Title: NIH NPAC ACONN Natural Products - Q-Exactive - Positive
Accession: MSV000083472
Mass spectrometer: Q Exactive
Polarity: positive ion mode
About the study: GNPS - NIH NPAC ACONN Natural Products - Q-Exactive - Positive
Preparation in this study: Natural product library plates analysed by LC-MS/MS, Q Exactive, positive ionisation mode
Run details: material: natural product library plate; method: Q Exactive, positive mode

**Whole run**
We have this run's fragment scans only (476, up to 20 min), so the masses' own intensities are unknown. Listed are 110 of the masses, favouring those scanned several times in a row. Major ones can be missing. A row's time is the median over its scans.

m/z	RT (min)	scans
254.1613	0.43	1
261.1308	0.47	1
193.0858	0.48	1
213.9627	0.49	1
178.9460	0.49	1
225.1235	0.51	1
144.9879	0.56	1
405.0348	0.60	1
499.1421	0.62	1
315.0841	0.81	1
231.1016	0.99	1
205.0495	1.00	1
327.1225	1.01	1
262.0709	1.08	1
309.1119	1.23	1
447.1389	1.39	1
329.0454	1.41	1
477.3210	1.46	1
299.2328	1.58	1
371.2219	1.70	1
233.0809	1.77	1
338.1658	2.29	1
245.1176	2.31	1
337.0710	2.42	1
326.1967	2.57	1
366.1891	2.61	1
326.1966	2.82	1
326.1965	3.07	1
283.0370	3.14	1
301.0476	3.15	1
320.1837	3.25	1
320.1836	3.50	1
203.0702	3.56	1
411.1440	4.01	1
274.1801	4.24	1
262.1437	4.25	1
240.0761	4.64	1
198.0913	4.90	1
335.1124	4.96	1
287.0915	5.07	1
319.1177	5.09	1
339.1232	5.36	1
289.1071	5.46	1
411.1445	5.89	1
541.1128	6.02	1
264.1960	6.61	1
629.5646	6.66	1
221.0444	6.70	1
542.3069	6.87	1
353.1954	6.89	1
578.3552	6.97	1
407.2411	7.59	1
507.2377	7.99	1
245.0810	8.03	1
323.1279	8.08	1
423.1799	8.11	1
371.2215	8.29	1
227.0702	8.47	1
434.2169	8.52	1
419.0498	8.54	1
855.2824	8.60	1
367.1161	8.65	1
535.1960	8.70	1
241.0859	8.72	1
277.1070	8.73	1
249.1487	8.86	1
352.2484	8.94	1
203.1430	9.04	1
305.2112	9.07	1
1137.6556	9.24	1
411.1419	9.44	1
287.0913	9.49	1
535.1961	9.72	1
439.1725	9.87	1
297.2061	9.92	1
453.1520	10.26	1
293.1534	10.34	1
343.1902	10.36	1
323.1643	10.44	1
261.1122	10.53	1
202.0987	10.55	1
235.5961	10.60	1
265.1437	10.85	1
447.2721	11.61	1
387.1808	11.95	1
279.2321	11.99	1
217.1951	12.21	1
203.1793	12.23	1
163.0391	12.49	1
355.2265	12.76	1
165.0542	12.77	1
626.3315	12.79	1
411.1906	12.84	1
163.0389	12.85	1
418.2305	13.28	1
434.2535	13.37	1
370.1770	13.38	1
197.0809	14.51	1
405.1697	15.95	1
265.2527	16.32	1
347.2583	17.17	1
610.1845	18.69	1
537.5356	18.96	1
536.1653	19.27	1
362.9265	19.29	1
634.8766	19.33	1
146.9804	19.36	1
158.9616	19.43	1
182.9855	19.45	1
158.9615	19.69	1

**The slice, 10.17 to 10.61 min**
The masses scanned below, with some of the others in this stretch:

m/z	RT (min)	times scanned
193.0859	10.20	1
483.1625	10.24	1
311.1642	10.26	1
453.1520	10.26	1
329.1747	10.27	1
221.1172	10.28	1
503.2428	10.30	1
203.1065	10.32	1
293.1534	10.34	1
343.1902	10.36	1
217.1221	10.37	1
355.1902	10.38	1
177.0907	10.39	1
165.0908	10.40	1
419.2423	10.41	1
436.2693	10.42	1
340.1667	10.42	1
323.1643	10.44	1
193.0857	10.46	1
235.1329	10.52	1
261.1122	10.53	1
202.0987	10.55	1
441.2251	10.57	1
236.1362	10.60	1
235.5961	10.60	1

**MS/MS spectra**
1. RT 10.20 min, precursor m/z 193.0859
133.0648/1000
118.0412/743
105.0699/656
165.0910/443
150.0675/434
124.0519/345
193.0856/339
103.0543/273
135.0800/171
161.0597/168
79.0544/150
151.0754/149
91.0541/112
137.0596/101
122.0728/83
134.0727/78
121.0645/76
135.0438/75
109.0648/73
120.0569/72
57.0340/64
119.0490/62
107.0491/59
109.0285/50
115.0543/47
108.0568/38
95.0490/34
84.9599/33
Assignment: The ion is C11H13O3+. Estimated probability 1.00.
Peak assignments: 57.0340 C3H5O+; 79.0544 C6H7+; 91.0541 C7H7+; 103.0543 C8H7+ (C3H6O3 lost); 105.0699 C8H9+ (C3H4O3 lost); 107.0491 C7H7O+ (C4H6O2 lost); 109.0285 C6H5O2+ (C5H8O lost); 109.0648 C7H9O+ (C4H4O2 lost); 115.0543 C9H7+ (C2H6O3 lost); 118.0412 C8H6O+•; 119.0490 C8H7O+ (C3H6O2 lost); 121.0645 C8H9O+ (C3H4O2 lost); 124.0519 C7H8O2+•; 133.0648 C9H9O+ (C2H4O2 lost); 135.0438 C8H7O2+ (C3H6O lost); 135.0800 C9H11O+ (C2H2O2 lost); 137.0596 C8H9O2+ (C3H4O lost); 150.0675 C9H10O2+•; 151.0754 C9H11O2+ (C2H2O lost); 161.0597 C10H9O2+ (CH4O lost); 165.0910 C10H13O2+ (CO lost); 193.0856 C11H13O3+ precursor

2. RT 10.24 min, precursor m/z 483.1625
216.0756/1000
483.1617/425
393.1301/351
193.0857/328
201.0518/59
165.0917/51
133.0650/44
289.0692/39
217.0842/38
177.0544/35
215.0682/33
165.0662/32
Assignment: C24H28NaO9+; most likely C24H28O9 as [M+Na]+. No structure assigned. Estimated probability 0.82.
Peak assignments: 133.0650 C9H9O+; 165.0917 C10H13O2+; 193.0857 C11H13O3+; 201.0518 C10H10NaO3+; 216.0756 C11H13NaO3+•; 393.1301 C21H22NaO6+ (C3H6O3 lost); 483.1617 C24H28NaO9+ precursor

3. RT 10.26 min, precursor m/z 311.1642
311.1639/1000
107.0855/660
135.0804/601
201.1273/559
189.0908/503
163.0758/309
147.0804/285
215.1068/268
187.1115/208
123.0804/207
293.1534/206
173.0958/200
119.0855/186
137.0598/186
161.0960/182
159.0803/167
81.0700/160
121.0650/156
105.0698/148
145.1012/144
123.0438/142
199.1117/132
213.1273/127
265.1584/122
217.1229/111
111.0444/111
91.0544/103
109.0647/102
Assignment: The ion is C20H23O3+. Estimated probability 0.99.
Peak assignments: 81.0700 C6H9+; 91.0544 C7H7+; 105.0698 C8H9+; 107.0855 C8H11+; 109.0647 C7H9O+; 111.0444 C6H7O2+; 119.0855 C9H11+; 121.0650 C8H9O+; 123.0438 C7H7O2+; 123.0804 C8H11O+; 135.0804 C9H11O+; 137.0598 C8H9O2+; 145.1012 C11H13+; 147.0804 C10H11O+; 159.0803 C11H11O+; 161.0960 C11H13O+; 163.0758 C10H11O2+; 173.0958 C12H13O+; 187.1115 C13H15O+; 189.0908 C12H13O2+; 199.1117 C14H15O+; 201.1273 C14H17O+; 213.1273 C15H17O+ (C5H6O2 lost); 215.1068 C14H15O2+ (C6H8O lost); 217.1229 C14H17O2+ (C6H6O lost); 265.1584 C19H21O+ (CH2O2 lost); 293.1534 C20H21O2+ (H2O lost); 311.1639 C20H23O3+ precursor

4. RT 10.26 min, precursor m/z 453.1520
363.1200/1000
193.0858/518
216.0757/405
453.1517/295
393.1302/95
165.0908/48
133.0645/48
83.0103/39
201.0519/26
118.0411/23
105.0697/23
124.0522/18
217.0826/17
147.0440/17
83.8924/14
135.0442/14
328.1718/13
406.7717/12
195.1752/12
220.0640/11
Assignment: C23H26NaO8+; most likely C23H26O8 as [M+Na]+. No structure assigned. Estimated probability 0.97. Class: Benzene and substituted derivatives.
Peak assignments: 133.0645 C9H9O+; 165.0908 C10H13O2+; 193.0858 C11H13O3+; 216.0757 C11H13NaO3+•; 363.1200 C20H20NaO5+ (C3H6O3 lost); 393.1302 C21H22NaO6+ (C2H4O2 lost); 453.1517 C23H26NaO8+ precursor
Ranked candidates for C23H26O8 [M+Na]+: C=CCc1cc(OC)c(OC(CO)C(OC(C)=O)c2ccc3c(c2)OCO3)c(OC)c1 (in silico): 0.09; C=CCc1cc(OC)c(OC(C)C(OC(C)=O)c2cc(O)c3c(c2)OCO3)c(OC)c1 (in silico): 0.04; C=CCc1cc(OC)c(OC(C)C(OC(C)=O)c2cc3c(cc2O)OCO3)c(OC)c1 (in silico): 0.03; other: 0.84

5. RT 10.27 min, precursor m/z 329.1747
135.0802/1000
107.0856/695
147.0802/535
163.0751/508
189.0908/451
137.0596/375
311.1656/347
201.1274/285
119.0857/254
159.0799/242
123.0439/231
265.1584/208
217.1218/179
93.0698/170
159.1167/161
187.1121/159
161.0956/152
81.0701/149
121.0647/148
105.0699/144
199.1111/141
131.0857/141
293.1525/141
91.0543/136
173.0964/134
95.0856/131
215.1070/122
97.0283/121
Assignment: The ion is C20H25O4+. Estimated probability 1.00.
Peak assignments: 81.0701 C6H9+; 91.0543 C7H7+; 93.0698 C7H9+; 95.0856 C7H11+; 97.0283 C5H5O2+; 105.0699 C8H9+; 107.0856 C8H11+; 119.0857 C9H11+; 121.0647 C8H9O+; 123.0439 C7H7O2+; 131.0857 C10H11+; 135.0802 C9H11O+; 137.0596 C8H9O2+; 147.0802 C10H11O+; 159.0799 C11H11O+; 159.1167 C12H15+; 161.0956 C11H13O+; 163.0751 C10H11O2+; 173.0964 C12H13O+; 187.1121 C13H15O+; 189.0908 C12H13O2+; 199.1111 C14H15O+; 201.1274 C14H17O+; 215.1070 C14H15O2+; 217.1218 C14H17O2+; 265.1584 C19H21O+ (CH2O2 + H2O lost); 293.1525 C20H21O2+ (2 H2O lost)

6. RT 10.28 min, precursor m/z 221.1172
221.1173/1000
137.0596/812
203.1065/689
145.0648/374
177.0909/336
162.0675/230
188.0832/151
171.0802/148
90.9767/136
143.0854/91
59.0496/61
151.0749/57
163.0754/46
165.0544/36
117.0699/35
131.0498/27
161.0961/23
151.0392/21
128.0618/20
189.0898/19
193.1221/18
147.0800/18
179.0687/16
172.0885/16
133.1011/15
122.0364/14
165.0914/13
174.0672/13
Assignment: The ion is C13H17O3+. Estimated probability 0.99.
Peak assignments: 59.0496 C3H7O+; 117.0699 C9H9+; 137.0596 C8H9O2+ (C5H8O lost); 143.0854 C11H11+ (C2H6O3 lost); 145.0648 C10H9O+ (C3H8O2 lost); 151.0749 C9H11O2+ (C4H6O lost); 162.0675 C10H10O2+•; 163.0754 C10H11O2+ (C3H6O lost); 165.0544 C9H9O3+ (C4H8 lost); 171.0802 C12H11O+; 177.0909 C11H13O2+ (C2H4O lost); 188.0832 C12H12O2+•; 203.1065 C13H15O2+ (H2O lost); 221.1173 C13H17O3+ precursor

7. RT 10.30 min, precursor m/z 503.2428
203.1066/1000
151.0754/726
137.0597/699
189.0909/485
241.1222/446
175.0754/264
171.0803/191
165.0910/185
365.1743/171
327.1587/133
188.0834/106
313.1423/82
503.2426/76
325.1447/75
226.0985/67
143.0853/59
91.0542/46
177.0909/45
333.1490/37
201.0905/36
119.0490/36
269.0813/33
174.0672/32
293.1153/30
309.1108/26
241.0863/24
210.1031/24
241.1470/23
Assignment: Best ion formula, uncertain: C31H35O6+. Estimated probability 0.59.
Peak assignments: 91.0542 C7H7+; 137.0597 C8H9O2+; 143.0853 C11H11+; 151.0754 C9H11O2+; 165.0910 C10H13O2+; 171.0803 C12H11O+; 175.0754 C11H11O2+; 177.0909 C11H13O2+; 188.0834 C12H12O2+•; 189.0909 C12H13O2+; 203.1066 C13H15O2+; 241.1222 C16H17O2+; 313.1423 C19H21O4+; 327.1587 C20H23O4+; 365.1743 C23H25O4+; 503.2426 C31H35O6+ precursor

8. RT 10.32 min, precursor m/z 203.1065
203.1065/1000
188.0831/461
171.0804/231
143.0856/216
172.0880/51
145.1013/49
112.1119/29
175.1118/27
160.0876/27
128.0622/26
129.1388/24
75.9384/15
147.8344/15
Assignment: The ion is C13H15O2+. Estimated probability 1.00.
Peak assignments: 143.0856 C11H11+ (C2H4O2 lost); 145.1013 C11H13+ (C2H2O2 lost); 171.0804 C12H11O+ (CH4O lost); 172.0880 C12H12O+•; 175.1118 C12H15O+ (CO lost); 188.0831 C12H12O2+•; 203.1065 C13H15O2+ precursor

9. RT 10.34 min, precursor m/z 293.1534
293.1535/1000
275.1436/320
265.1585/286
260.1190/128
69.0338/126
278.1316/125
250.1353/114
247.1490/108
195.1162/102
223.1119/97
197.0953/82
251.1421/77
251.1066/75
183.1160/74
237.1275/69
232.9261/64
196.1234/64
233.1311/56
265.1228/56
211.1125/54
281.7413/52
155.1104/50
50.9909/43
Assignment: The ion is C20H21O2+. Estimated probability 0.97.
Peak assignments: 69.0338 C4H5O+; 183.1160 C14H15+; 195.1162 C15H15+ (C5H6O2 lost); 197.0953 C14H13O+ (C6H8O lost); 211.1125 C15H15O+ (C5H6O lost); 223.1119 C16H15O+ (C4H6O lost); 237.1275 C17H17O+ (C3H4O lost); 247.1490 C19H19+ (CH2O2 lost); 250.1353 C18H18O+•; 251.1066 C17H15O2+ (C3H6 lost); 251.1421 C18H19O+ (C2H2O lost); 260.1190 C19H16O+•; 265.1228 C18H17O2+ (C2H4 lost); 265.1585 C19H21O+ (CO lost); 275.1436 C20H19O+ (H2O lost); 293.1535 C20H21O2+ precursor

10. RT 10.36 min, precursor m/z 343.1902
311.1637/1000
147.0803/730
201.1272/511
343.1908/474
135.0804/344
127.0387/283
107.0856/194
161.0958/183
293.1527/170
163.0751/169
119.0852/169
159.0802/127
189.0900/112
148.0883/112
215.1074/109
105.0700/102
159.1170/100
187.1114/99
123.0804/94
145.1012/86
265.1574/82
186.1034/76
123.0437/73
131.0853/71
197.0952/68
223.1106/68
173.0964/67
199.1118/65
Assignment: The ion is C21H27O4+. Estimated probability 0.98.
Peak assignments: 105.0700 C8H9+; 107.0856 C8H11+; 119.0852 C9H11+; 123.0437 C7H7O2+; 123.0804 C8H11O+; 127.0387 C6H7O3+; 131.0853 C10H11+; 135.0804 C9H11O+; 145.1012 C11H13+; 147.0803 C10H11O+; 148.0883 C10H12O+•; 159.0802 C11H11O+; 159.1170 C12H15+; 161.0958 C11H13O+; 163.0751 C10H11O2+; 173.0964 C12H13O+; 187.1114 C13H15O+; 189.0900 C12H13O2+; 197.0952 C14H13O+; 199.1118 C14H15O+; 201.1272 C14H17O+; 215.1074 C14H15O2+; 293.1527 C20H21O2+; 311.1637 C20H23O3+ (CH4O lost); 343.1908 C21H27O4+ precursor

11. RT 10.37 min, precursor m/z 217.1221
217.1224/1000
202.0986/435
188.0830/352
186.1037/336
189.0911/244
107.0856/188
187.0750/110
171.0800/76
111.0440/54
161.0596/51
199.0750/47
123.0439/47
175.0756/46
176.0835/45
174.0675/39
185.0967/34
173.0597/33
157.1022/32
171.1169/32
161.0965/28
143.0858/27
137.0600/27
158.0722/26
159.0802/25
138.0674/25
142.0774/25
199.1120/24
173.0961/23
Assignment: The ion is C14H17O2+. Estimated probability 1.00.
Peak assignments: 107.0856 C8H11+; 111.0440 C6H7O2+; 123.0439 C7H7O2+ (C7H10 lost); 137.0600 C8H9O2+ (C6H8 lost); 143.0858 C11H11+ (C3H6O2 lost); 159.0802 C11H11O+ (C3H6O lost); 161.0596 C10H9O2+ (C4H8 lost); 161.0965 C11H13O+ (C3H4O lost); 171.0800 C12H11O+ (C2H6O lost); 171.1169 C13H15+ (CH2O2 lost); 173.0597 C11H9O2+ (C3H8 lost); 173.0961 C12H13O+ (C2H4O lost); 175.0756 C11H11O2+ (C3H6 lost); 176.0835 C11H12O2+•; 185.0967 C13H13O+ (CH4O lost); 186.1037 C13H14O+•; 187.0750 C12H11O2+ (C2H6 lost); 188.0830 C12H12O2+•; 189.0911 C12H13O2+ (C2H4 lost); 199.1120 C14H15O+ (H2O lost); 202.0986 C13H14O2+•; 217.1224 C14H17O2+ precursor

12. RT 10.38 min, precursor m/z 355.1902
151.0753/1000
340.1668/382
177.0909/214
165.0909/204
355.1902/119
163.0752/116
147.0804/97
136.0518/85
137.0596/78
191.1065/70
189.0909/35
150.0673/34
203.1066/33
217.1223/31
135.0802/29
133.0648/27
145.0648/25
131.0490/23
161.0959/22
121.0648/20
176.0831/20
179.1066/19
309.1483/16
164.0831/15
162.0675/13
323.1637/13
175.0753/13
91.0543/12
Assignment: The ion is C22H27O4+. Estimated probability 0.99.
Peak assignments: 137.0596 C8H9O2+; 147.0804 C10H11O+; 151.0753 C9H11O2+; 163.0752 C10H11O2+; 165.0909 C10H13O2+; 177.0909 C11H13O2+; 191.1065 C12H15O2+; 340.1668 C21H24O4+•; 355.1902 C22H27O4+ precursor

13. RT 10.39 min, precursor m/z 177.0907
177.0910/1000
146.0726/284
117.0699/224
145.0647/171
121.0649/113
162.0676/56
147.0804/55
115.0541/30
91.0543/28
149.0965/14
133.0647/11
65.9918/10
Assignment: The ion is C11H13O2+. Estimated probability 1.00.
Peak assignments: 91.0543 C7H7+ (C4H6O2 lost); 115.0541 C9H7+ (C2H6O2 lost); 117.0699 C9H9+ (C2H4O2 lost); 121.0649 C8H9O+ (C3H4O lost); 145.0647 C10H9O+ (CH4O lost); 146.0726 C10H10O+•; 147.0804 C10H11O+ (CH2O lost); 149.0965 C10H13O+ (CO lost); 162.0676 C10H10O2+•; 177.0910 C11H13O2+ precursor

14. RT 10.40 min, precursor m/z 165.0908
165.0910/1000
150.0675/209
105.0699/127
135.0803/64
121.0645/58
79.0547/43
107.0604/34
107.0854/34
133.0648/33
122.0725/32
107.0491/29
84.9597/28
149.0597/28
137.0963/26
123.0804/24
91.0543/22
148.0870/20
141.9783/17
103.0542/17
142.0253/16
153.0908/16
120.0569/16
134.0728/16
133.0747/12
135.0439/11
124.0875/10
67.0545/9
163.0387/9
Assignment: The ion is C10H13O2+. Estimated probability 1.00.
Peak assignments: 67.0545 C5H7+ (C5H6O2 lost); 79.0547 C6H7+ (C4H6O2 lost); 91.0543 C7H7+ (C3H6O2 lost); 103.0542 C8H7+ (C2H6O2 lost); 105.0699 C8H9+ (C2H4O2 lost); 107.0491 C7H7O+ (C3H6O lost); 107.0854 C8H11+ (C2H2O2 lost); 121.0645 C8H9O+ (C2H4O lost); 122.0725 C8H10O+•; 123.0804 C8H11O+ (C2H2O lost); 133.0648 C9H9O+ (CH4O lost); 135.0439 C8H7O2+ (C2H6 lost); 135.0803 C9H11O+ (CH2O lost); 137.0963 C9H13O+ (CO lost); 149.0597 C9H9O2+ (CH4 lost); 150.0675 C9H10O2+•; 165.0910 C10H13O2+ precursor

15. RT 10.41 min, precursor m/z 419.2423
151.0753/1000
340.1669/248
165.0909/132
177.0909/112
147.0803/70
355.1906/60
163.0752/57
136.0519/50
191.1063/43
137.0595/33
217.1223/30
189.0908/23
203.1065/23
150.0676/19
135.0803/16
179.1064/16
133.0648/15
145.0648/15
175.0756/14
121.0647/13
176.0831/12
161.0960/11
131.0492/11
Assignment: [M+H]+, C24H34O6, COCC(Cc1ccc(OC)c(OC)c1)C(COC)Cc1ccc(OC)c(OC)c1, 4-[(2R,3R)-3-[(3,4-dimethoxyphenyl)methyl]-4-methoxy-2-(methoxymethyl)butyl]-1,2-dimethoxybenzene [level 2]. Compound class: Dibenzylbutane lignans.
Peak assignments: 121.0647 C8H9O+ methoxybenzyl; 131.0492 C9H7O+; 133.0648 C9H9O+; 135.0803 C9H11O+; 137.0595 C8H9O2+ from *c1ccc(OC)c(OC)c1; 145.0648 C10H9O+; 147.0803 C10H11O+; 151.0753 C9H11O2+ from *Cc1ccc(OC)c(OC)c1; 161.0960 C11H13O+; 163.0752 C10H11O2+; 165.0909 C10H13O2+; 175.0756 C11H11O2+; 177.0909 C11H13O2+; 179.1064 C11H15O2+; 189.0908 C12H13O2+; 191.1063 C12H15O2+; 203.1065 C13H15O2+; 217.1223 C14H17O2+; 340.1669 C21H24O4+•; 355.1906 C22H27O4+

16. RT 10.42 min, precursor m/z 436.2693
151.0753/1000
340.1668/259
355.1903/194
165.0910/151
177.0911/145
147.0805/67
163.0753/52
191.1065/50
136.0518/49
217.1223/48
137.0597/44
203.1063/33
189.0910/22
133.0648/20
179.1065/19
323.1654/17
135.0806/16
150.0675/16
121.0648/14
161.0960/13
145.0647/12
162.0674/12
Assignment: Comes out with scan 15, and the two masses fit one molecule, C24H34O6, as [M+H]+ there and [M+NH4]+ here. [M+NH4]+ of 4-[(2R,3R)-3-[(3,4-dimethoxyphenyl)methyl]-4-methoxy-2-(methoxymethyl)butyl]-1,2-dimethoxybenzene (C24H34O6); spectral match. COCC(Cc1ccc(OC)c(OC)c1)C(COC)Cc1ccc(OC)c(OC)c1. Belongs to Lignans, neolignans and related compounds / Dibenzylbutane lignans.
Peak assignments: 121.0648 C8H9O+ methoxybenzyl; 133.0648 C9H9O+; 135.0806 C9H11O+; 137.0597 C8H9O2+ from *c1ccc(OC)c(OC)c1; 145.0647 C10H9O+; 147.0805 C10H11O+; 151.0753 C9H11O2+ from *Cc1ccc(OC)c(OC)c1; 161.0960 C11H13O+; 163.0753 C10H11O2+; 165.0910 C10H13O2+; 177.0911 C11H13O2+; 179.1065 C11H15O2+; 189.0910 C12H13O2+; 191.1065 C12H15O2+; 203.1063 C13H15O2+; 217.1223 C14H17O2+; 340.1668 C21H24O4+•; 355.1903 C22H27O4+

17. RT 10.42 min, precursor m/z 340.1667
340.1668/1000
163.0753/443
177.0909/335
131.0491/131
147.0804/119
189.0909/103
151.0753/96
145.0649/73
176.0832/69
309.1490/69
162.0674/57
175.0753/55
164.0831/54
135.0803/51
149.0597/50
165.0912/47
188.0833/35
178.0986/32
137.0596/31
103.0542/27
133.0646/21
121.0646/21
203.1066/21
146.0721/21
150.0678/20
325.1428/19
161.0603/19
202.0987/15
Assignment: Ranked ion formulas (unconfirmed): C19H22N3O3+, score 0.11. Small ions: 165.0912 C10H13O2+, 135.0803 C9H11O+, 103.0542 C8H7+.

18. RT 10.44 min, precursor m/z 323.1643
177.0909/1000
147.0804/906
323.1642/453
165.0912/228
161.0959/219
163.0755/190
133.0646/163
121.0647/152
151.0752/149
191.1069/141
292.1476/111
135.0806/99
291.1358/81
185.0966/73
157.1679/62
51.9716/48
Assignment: Best ion formula, uncertain: C21H23O3+. Estimated probability 0.76.
Peak assignments: 121.0647 C8H9O+; 133.0646 C9H9O+; 135.0806 C9H11O+; 147.0804 C10H11O+; 151.0752 C9H11O2+; 161.0959 C11H13O+; 163.0755 C10H11O2+; 165.0912 C10H13O2+; 177.0909 C11H13O2+; 185.0966 C13H13O+; 191.1069 C12H15O2+; 323.1642 C21H23O3+ precursor

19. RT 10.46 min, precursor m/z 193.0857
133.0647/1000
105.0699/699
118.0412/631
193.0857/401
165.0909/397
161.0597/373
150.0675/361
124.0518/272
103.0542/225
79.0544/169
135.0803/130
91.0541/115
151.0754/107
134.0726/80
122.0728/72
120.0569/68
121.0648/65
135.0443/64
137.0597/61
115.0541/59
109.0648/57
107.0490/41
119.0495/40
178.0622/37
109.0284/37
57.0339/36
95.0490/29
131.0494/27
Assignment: The ion is C11H13O3+. Estimated probability 1.00.
Peak assignments: 79.0544 C6H7+; 91.0541 C7H7+; 103.0542 C8H7+ (C3H6O3 lost); 105.0699 C8H9+ (C3H4O3 lost); 107.0490 C7H7O+ (C4H6O2 lost); 109.0648 C7H9O+ (C4H4O2 lost); 115.0541 C9H7+ (C2H6O3 lost); 118.0412 C8H6O+•; 119.0495 C8H7O+ (C3H6O2 lost); 121.0648 C8H9O+ (C3H4O2 lost); 124.0518 C7H8O2+•; 133.0647 C9H9O+ (C2H4O2 lost); 135.0443 C8H7O2+ (C3H6O lost); 135.0803 C9H11O+ (C2H2O2 lost); 137.0597 C8H9O2+ (C3H4O lost); 150.0675 C9H10O2+•; 151.0754 C9H11O2+ (C2H2O lost); 161.0597 C10H9O2+ (CH4O lost); 165.0909 C10H13O2+ (CO lost); 193.0857 C11H13O3+ precursor

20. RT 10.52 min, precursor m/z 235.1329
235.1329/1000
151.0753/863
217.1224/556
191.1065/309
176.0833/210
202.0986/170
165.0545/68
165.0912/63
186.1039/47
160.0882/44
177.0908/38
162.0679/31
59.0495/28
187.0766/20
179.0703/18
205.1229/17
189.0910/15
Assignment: The ion is C14H19O3+. Estimated probability 1.00.
Peak assignments: 151.0753 C9H11O2+ (C5H8O lost); 165.0545 C9H9O3+ (C5H10 lost); 165.0912 C10H13O2+ (C4H6O lost); 176.0833 C11H12O2+•; 177.0908 C11H13O2+ (C3H6O lost); 191.1065 C12H15O2+ (C2H4O lost); 202.0986 C13H14O2+•; 217.1224 C14H17O2+ (H2O lost); 235.1329 C14H19O3+ precursor

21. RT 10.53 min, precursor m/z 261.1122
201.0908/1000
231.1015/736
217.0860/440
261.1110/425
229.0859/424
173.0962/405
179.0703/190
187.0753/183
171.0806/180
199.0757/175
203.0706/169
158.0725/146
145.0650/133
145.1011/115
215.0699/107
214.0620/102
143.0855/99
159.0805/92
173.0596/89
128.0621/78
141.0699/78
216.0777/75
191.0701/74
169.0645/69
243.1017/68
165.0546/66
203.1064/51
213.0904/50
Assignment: The ion is C15H17O4+. Estimated probability 1.00.
Peak assignments: 141.0699 C11H9+; 143.0855 C11H11+; 145.0650 C10H9O+; 145.1011 C11H13+; 158.0725 C11H10O+•; 159.0805 C11H11O+; 165.0546 C9H9O3+ (C6H8O lost); 169.0645 C12H9O+ (C3H8O3 lost); 171.0806 C12H11O+ (C3H6O3 lost); 173.0596 C11H9O2+ (C4H8O2 lost); 173.0962 C12H13O+ (C3H4O3 lost); 179.0703 C10H11O3+ (C5H6O lost); 187.0753 C12H11O2+ (C3H6O2 lost); 191.0701 C11H11O3+ (C4H6O lost); 199.0757 C13H11O2+ (C2H6O2 lost); 201.0908 C13H13O2+ (C2H4O2 lost); 203.0706 C12H11O3+ (C3H6O lost); 203.1064 C13H15O2+ (C2H2O2 lost); 213.0904 C14H13O2+ (CH4O2 lost); 214.0620 C13H10O3+•; 215.0699 C13H11O3+ (C2H6O lost); 217.0860 C13H13O3+ (C2H4O lost); 229.0859 C14H13O3+ (CH4O lost); 231.1015 C14H15O3+ (CH2O lost); 243.1017 C15H15O3+ (H2O lost); 261.1110 C15H17O4+ precursor

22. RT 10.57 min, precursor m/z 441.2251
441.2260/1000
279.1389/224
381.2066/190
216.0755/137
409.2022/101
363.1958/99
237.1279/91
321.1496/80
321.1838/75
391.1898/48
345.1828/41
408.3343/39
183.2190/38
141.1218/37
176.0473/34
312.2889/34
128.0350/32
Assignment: C24H34NaO6+; most likely C24H34O6 as [M+Na]+. No structure assigned. Estimated probability 0.71. Class: Steroids and steroid derivatives.
Peak assignments: 176.0473 C10H8O3+•; 216.0755 C11H13NaO3+•; 237.1279 C17H17O+; 321.1496 C21H21O3+; 321.1838 C22H25O2+; 363.1958 C24H27O3+; 381.2066 C24H29O4+; 441.2260 C24H34NaO6+ precursor
Ranked candidates for C24H34O6 [M+Na]+: Mexrenoic acid, COC(=O)C1CC2=CC(=O)CCC2(C)C2CCC3(C)C(CCC3(O)CCC(=O)O)C12: 0.32; other: 0.68

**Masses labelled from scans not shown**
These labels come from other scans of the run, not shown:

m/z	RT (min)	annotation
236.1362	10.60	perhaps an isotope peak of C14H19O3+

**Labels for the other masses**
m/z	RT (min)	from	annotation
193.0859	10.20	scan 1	C11H13O3+
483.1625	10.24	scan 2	probably C24H28O9 [M+Na]+
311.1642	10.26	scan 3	C20H23O3+
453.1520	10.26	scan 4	probably C23H26O8 [M+Na]+
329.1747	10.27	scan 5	C20H25O4+
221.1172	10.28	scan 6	C13H17O3+
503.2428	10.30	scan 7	tentatively C31H35O6+
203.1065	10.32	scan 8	C13H15O2+
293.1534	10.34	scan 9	C20H21O2+
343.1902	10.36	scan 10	C21H27O4+
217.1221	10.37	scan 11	C14H17O2+
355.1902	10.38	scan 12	C22H27O4+
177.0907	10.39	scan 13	C11H13O2+
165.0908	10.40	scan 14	C10H13O2+
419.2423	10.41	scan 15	putatively 4-[(2R,3R)-3-[(3,4-dimethoxyphenyl)methyl]-4-methoxy-2-(methoxymethyl)butyl]-1,2-dimethoxybenzene, C24H34O6 [M+H]+
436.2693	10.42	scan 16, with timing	probably [M+NH4]+ of the molecule that gives 419.2423 (C24H34O6)
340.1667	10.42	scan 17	unknown
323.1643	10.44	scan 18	tentatively C21H23O3+
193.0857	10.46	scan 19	C11H13O3+
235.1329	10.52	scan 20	C14H19O3+
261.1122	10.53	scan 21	C15H17O4+
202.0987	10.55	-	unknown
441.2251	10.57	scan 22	probably C24H34O6 [M+Na]+
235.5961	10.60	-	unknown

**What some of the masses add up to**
- At 10.41 min, 2 masses probably come from one molecule, putatively 4-[(2R,3R)-3-[(3,4-dimethoxyphenyl)methyl]-4-methoxy-2-(methoxymethyl)butyl]-1,2-dimethoxybenzene (C24H34O6): 419.2423 [M+H]+ and 436.2693 [M+NH4]+.